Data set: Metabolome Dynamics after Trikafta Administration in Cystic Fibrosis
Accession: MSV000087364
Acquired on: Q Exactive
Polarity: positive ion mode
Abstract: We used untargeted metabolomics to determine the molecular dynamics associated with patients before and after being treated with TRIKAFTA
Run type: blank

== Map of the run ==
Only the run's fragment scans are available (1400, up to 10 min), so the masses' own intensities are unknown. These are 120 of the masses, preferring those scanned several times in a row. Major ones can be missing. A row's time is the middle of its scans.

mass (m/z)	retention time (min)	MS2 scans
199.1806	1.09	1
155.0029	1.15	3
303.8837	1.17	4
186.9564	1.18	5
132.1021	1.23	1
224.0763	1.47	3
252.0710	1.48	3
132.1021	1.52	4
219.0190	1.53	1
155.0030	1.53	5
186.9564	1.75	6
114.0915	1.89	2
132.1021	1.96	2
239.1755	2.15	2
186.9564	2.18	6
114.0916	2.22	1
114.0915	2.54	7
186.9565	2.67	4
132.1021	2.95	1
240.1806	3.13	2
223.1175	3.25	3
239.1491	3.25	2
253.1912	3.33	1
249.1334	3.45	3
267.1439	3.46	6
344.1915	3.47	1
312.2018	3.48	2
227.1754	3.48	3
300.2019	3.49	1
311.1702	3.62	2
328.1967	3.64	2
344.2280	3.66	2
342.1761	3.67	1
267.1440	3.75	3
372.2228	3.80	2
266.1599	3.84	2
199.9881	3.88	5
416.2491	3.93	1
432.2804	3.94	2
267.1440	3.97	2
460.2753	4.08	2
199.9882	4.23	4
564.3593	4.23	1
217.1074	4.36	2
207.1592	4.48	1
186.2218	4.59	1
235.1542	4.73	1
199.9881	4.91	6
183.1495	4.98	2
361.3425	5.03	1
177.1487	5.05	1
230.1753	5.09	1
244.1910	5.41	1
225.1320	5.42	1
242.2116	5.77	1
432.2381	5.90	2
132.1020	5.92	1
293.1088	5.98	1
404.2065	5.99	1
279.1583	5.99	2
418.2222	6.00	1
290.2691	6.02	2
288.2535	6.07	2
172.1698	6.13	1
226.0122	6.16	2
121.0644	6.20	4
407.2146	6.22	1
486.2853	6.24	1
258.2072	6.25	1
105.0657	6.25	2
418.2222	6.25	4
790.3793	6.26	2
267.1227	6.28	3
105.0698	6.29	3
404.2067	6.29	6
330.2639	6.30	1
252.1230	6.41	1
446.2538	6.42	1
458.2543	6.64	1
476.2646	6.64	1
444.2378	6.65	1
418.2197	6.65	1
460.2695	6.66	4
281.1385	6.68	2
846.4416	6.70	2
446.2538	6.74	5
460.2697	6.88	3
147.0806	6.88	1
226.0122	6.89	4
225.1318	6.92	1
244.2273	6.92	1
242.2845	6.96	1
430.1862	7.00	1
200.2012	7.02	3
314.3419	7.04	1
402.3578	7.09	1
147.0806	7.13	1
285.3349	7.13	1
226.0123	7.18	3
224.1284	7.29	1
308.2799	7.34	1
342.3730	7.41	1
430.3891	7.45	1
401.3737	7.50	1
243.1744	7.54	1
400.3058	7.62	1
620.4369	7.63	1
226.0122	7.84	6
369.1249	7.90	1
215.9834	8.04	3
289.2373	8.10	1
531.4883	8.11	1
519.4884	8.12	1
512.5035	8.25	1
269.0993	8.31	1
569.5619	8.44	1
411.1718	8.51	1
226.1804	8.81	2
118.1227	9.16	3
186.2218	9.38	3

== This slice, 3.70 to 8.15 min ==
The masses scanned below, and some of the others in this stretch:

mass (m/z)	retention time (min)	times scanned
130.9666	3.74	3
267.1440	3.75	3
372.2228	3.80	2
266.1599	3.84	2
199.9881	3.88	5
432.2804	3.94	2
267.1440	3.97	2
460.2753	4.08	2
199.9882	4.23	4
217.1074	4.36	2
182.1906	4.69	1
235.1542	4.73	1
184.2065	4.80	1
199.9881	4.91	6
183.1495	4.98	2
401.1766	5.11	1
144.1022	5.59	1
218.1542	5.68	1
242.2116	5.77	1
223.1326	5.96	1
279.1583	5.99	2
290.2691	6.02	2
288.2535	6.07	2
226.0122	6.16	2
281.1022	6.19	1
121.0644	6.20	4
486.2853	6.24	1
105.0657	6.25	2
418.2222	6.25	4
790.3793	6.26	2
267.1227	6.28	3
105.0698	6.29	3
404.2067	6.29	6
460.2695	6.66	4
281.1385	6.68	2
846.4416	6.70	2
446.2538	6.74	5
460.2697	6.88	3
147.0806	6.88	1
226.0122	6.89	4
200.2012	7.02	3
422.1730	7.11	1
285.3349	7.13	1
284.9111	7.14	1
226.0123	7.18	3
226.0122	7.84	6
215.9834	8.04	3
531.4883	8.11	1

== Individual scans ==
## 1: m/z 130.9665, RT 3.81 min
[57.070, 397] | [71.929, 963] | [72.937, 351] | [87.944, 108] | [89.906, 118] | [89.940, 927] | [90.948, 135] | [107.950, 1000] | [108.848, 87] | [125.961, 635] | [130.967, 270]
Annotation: Likely inorganic or metal-containing ion. (p = 0.80)

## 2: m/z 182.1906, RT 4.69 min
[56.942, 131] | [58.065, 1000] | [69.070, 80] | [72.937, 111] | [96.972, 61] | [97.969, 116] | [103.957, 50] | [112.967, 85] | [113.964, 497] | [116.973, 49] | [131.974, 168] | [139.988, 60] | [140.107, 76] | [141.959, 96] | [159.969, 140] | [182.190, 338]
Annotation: Ion C12H24N+, likely [M+H]+ of C12H23N; structure open.

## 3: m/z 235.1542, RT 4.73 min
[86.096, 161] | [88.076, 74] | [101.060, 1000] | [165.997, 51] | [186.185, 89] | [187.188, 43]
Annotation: Small ions: 101.060 C5H9O2+, 88.076 C4H10NO+, 86.096 C5H12N+. Often a marker: 86.096 (leucine or isoleucine immonium); isomers are possible. No confident formula. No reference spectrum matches.

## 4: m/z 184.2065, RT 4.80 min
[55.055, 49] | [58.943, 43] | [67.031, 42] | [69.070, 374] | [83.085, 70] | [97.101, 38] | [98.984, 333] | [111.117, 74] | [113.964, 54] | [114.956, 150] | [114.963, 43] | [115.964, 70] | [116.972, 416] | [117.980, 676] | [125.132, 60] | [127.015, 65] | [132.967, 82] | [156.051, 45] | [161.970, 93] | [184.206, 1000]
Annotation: Ion formula probably C12H26N+. Some main peaks are unassigned, so the spectrum may be mixed.

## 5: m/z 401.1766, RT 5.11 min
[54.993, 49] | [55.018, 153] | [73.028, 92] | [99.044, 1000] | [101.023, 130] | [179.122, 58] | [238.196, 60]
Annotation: Tentatively Glycan Lacto-N-biose, CC(=O)NC1C(O)OC(CO)C(O)C1OC1OC(CO)C(O)C(O)C1O or a related isomer (C14H25NO11, [M+NH4]+). (p = 0.52).
Peaks: m/z 101.023 C4H5O3+; m/z 99.044 C5H7O2+; m/z 73.028 C3H5O2+; m/z 55.018 C3H3O+

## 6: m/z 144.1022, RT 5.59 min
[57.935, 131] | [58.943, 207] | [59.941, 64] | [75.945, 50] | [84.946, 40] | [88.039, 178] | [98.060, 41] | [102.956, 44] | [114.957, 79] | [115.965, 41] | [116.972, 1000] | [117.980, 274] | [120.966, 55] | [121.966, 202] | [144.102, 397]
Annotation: Ion formula probably C7H14NO2+. The call may need more than this one scan. Some main peaks are unassigned, so the spectrum may be mixed.

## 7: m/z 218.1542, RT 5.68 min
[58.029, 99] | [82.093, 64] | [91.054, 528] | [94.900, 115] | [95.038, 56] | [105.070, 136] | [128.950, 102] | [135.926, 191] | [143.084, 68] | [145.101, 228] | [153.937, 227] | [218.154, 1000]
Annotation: Ion formula probably C14H20NO+. The call may need more than this one scan. (p = 0.84).
Peaks: m/z 218.154 precursor; m/z 145.101 C11H13+ (C3H7NO lost); m/z 105.070 C8H9+; m/z 91.054 C7H7+; m/z 58.029 C2H4NO+

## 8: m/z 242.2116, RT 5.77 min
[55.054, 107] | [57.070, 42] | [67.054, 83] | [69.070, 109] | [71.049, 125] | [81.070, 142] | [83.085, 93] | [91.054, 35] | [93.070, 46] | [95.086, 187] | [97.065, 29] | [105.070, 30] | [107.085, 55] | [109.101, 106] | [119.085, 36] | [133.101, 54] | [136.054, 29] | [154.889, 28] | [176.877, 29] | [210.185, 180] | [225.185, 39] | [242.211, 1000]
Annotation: The ion is C14H28NO2+. A better scan would help confirm this. (p = 0.98).
Peaks: m/z 242.211 precursor; m/z 225.185 C14H25O2+ (NH3 lost); m/z 210.185 C13H24NO+ (CH4O lost); m/z 133.101 C10H13+; m/z 119.085 C9H11+; m/z 109.101 C8H13+; m/z 107.085 C8H11+; m/z 105.070 C8H9+; m/z 97.065 C6H9O+; m/z 95.086 C7H11+; m/z 93.070 C7H9+; m/z 91.054 C7H7+; m/z 83.085 C6H11+; m/z 81.070 C6H9+; m/z 71.049 C4H7O+; m/z 69.070 C5H9+; m/z 67.054 C5H7+; m/z 57.070 C4H9+; m/z 55.054 C4H7+

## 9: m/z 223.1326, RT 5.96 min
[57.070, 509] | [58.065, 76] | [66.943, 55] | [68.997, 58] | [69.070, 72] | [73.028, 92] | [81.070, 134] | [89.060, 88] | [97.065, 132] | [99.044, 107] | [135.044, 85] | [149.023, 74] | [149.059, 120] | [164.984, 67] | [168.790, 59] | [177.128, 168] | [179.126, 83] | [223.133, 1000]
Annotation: Ion C13H19O3+, likely [M+H]+ of C13H18O3; structure open. (p = 0.79).
Peaks: m/z 223.133 precursor; m/z 177.128 C12H17O+ (CH2O2 lost); m/z 149.059 C9H9O2+ (C4H10O lost); m/z 135.044 C8H7O2+ (C5H12O lost); m/z 99.044 C5H7O2+; m/z 97.065 C6H9O+; m/z 81.070 C6H9+; m/z 73.028 C3H5O2+; m/z 69.070 C5H9+; m/z 68.997 C3HO2+; m/z 57.070 C4H9+

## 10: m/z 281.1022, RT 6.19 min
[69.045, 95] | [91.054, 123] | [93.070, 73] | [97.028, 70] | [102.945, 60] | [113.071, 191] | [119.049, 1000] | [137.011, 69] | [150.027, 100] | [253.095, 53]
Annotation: Ion formula probably C14H17O6+. This ion alone may not settle the call. (p = 0.72).
Peaks: m/z 119.049 C8H7O+; m/z 97.028 C5H5O2+; m/z 93.070 C7H9+; m/z 91.054 C7H7+

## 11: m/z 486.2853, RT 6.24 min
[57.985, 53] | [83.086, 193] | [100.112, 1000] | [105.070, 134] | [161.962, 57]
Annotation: Formula candidates: C28H40NO6+, score 0.74. Under C28H40NO6+: peaks explained: 105.070 C8H9+, 100.112 C6H14N+, 83.086 C6H11+. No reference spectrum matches.

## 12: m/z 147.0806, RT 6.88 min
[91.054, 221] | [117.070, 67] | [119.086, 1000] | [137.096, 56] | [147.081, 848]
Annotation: Tentatively 2,4,6-trimethylbenzoic acid, Cc1cc(C)c(C(=O)O)c(C)c1 (C10H12O2, [M+H-H2O]+). (p = 0.52). Class: Benzene and substituted derivatives.
Possible structures for C10H12O2 [M+H-H2O]+ (probability): 2,4,6-trimethylbenzoic acid, Cc1cc(C)c(C(=O)O)c(C)c1, p=52%; something else, p=48%
Peaks: m/z 147.081 precursor; m/z 119.086 C9H11+ (CO lost); m/z 117.070 C9H9+ (CH2O lost); m/z 91.054 C7H7+ (C3H4O lost)

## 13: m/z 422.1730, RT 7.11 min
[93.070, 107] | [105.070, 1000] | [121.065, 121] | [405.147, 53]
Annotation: Formula candidates: C21H29NO6P+, score 0.77; C26H25NNaO3+, score 0.14. Under C21H29NO6P+: assigned ions: 405.147 C21H26O6P+, 121.065 C8H9O+, 105.070 C8H9+, 93.070 C7H9+. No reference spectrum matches.

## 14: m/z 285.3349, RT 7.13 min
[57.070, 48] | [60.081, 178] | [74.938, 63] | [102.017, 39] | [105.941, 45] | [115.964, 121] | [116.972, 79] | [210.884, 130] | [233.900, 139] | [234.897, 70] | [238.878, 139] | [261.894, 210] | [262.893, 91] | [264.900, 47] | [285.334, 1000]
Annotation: Small ions: 60.081 C3H10N+, 57.070 C4H9+. No confident formula. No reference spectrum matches.

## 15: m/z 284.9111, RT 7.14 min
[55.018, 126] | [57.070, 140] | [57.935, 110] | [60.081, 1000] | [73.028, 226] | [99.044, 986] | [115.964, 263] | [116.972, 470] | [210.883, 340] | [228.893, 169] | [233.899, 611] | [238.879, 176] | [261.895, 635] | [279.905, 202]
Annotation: Likely inorganic or metal-containing ion. (p = 0.80)

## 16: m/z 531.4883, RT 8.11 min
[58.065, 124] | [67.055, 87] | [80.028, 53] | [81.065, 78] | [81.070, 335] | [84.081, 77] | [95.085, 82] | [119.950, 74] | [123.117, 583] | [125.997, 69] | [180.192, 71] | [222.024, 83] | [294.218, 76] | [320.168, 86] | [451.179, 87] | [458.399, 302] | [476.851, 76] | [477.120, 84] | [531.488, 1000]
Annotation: Ion formula probably C34H63N2O2+. (p = 0.80).
Peaks: m/z 531.488 precursor; m/z 458.399 C30H52NO2+ (C4H11N lost); m/z 123.117 C9H15+; m/z 95.085 C7H11+; m/z 84.081 C5H10N+; m/z 81.070 C6H9+; m/z 67.055 C5H7+; m/z 58.065 C3H8N+

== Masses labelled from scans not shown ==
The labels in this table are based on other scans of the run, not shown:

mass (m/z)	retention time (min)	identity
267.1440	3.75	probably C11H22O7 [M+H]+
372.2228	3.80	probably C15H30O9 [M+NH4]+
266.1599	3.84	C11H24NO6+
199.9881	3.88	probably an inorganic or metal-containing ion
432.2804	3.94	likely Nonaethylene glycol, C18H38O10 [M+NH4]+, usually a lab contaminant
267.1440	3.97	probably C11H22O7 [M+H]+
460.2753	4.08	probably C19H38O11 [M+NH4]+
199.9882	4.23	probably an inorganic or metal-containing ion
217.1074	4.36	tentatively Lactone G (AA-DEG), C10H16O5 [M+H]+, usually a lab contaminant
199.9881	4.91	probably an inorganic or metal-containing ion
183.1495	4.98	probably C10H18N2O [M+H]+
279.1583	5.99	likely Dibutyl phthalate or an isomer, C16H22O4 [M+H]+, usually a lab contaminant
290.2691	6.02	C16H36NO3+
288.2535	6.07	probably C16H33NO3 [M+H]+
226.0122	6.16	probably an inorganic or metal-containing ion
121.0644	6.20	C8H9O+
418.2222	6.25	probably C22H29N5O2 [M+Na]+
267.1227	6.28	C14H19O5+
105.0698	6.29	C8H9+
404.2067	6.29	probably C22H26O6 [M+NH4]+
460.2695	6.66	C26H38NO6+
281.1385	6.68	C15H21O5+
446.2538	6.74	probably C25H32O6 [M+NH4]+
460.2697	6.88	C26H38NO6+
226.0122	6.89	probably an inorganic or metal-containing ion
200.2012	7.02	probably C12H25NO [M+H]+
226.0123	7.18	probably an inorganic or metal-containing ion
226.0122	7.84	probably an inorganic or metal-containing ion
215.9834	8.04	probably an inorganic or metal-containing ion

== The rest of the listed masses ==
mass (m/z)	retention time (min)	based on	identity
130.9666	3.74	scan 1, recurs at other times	probably an inorganic or metal-containing ion (perhaps background, or a peak's tail)
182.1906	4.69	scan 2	probably C12H23N [M+H]+
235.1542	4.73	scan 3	unlabelled
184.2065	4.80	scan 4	tentatively C12H26N+ (the spectrum may be mixed)
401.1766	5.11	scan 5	tentatively Glycan Lacto-N-biose or an isomer, C14H25NO11 [M+NH4]+
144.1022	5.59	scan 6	tentatively C7H14NO2+ (the spectrum may be mixed)
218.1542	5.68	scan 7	tentatively C14H20NO+
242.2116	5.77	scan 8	probably C14H28NO2+
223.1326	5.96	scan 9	probably C13H18O3 [M+H]+
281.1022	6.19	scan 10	tentatively C14H17O6+
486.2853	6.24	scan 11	unlabelled
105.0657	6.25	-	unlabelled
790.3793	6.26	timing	probably [2M+NH4]+ of the molecule that gives 404.2067 (C22H26O6)
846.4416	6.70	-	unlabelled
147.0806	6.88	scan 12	tentatively 2,4,6-trimethylbenzoic acid, C10H12O2 [M+H-H2O]+
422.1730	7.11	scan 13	unlabelled
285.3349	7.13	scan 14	unlabelled
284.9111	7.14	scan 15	probably an inorganic or metal-containing ion
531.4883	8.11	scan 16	tentatively C34H63N2O2+

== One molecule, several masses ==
- At 6.29 min, 2 masses probably come from one molecule, C22H26O6: 404.2067 [M+NH4]+ and 790.3793 [2M+NH4]+.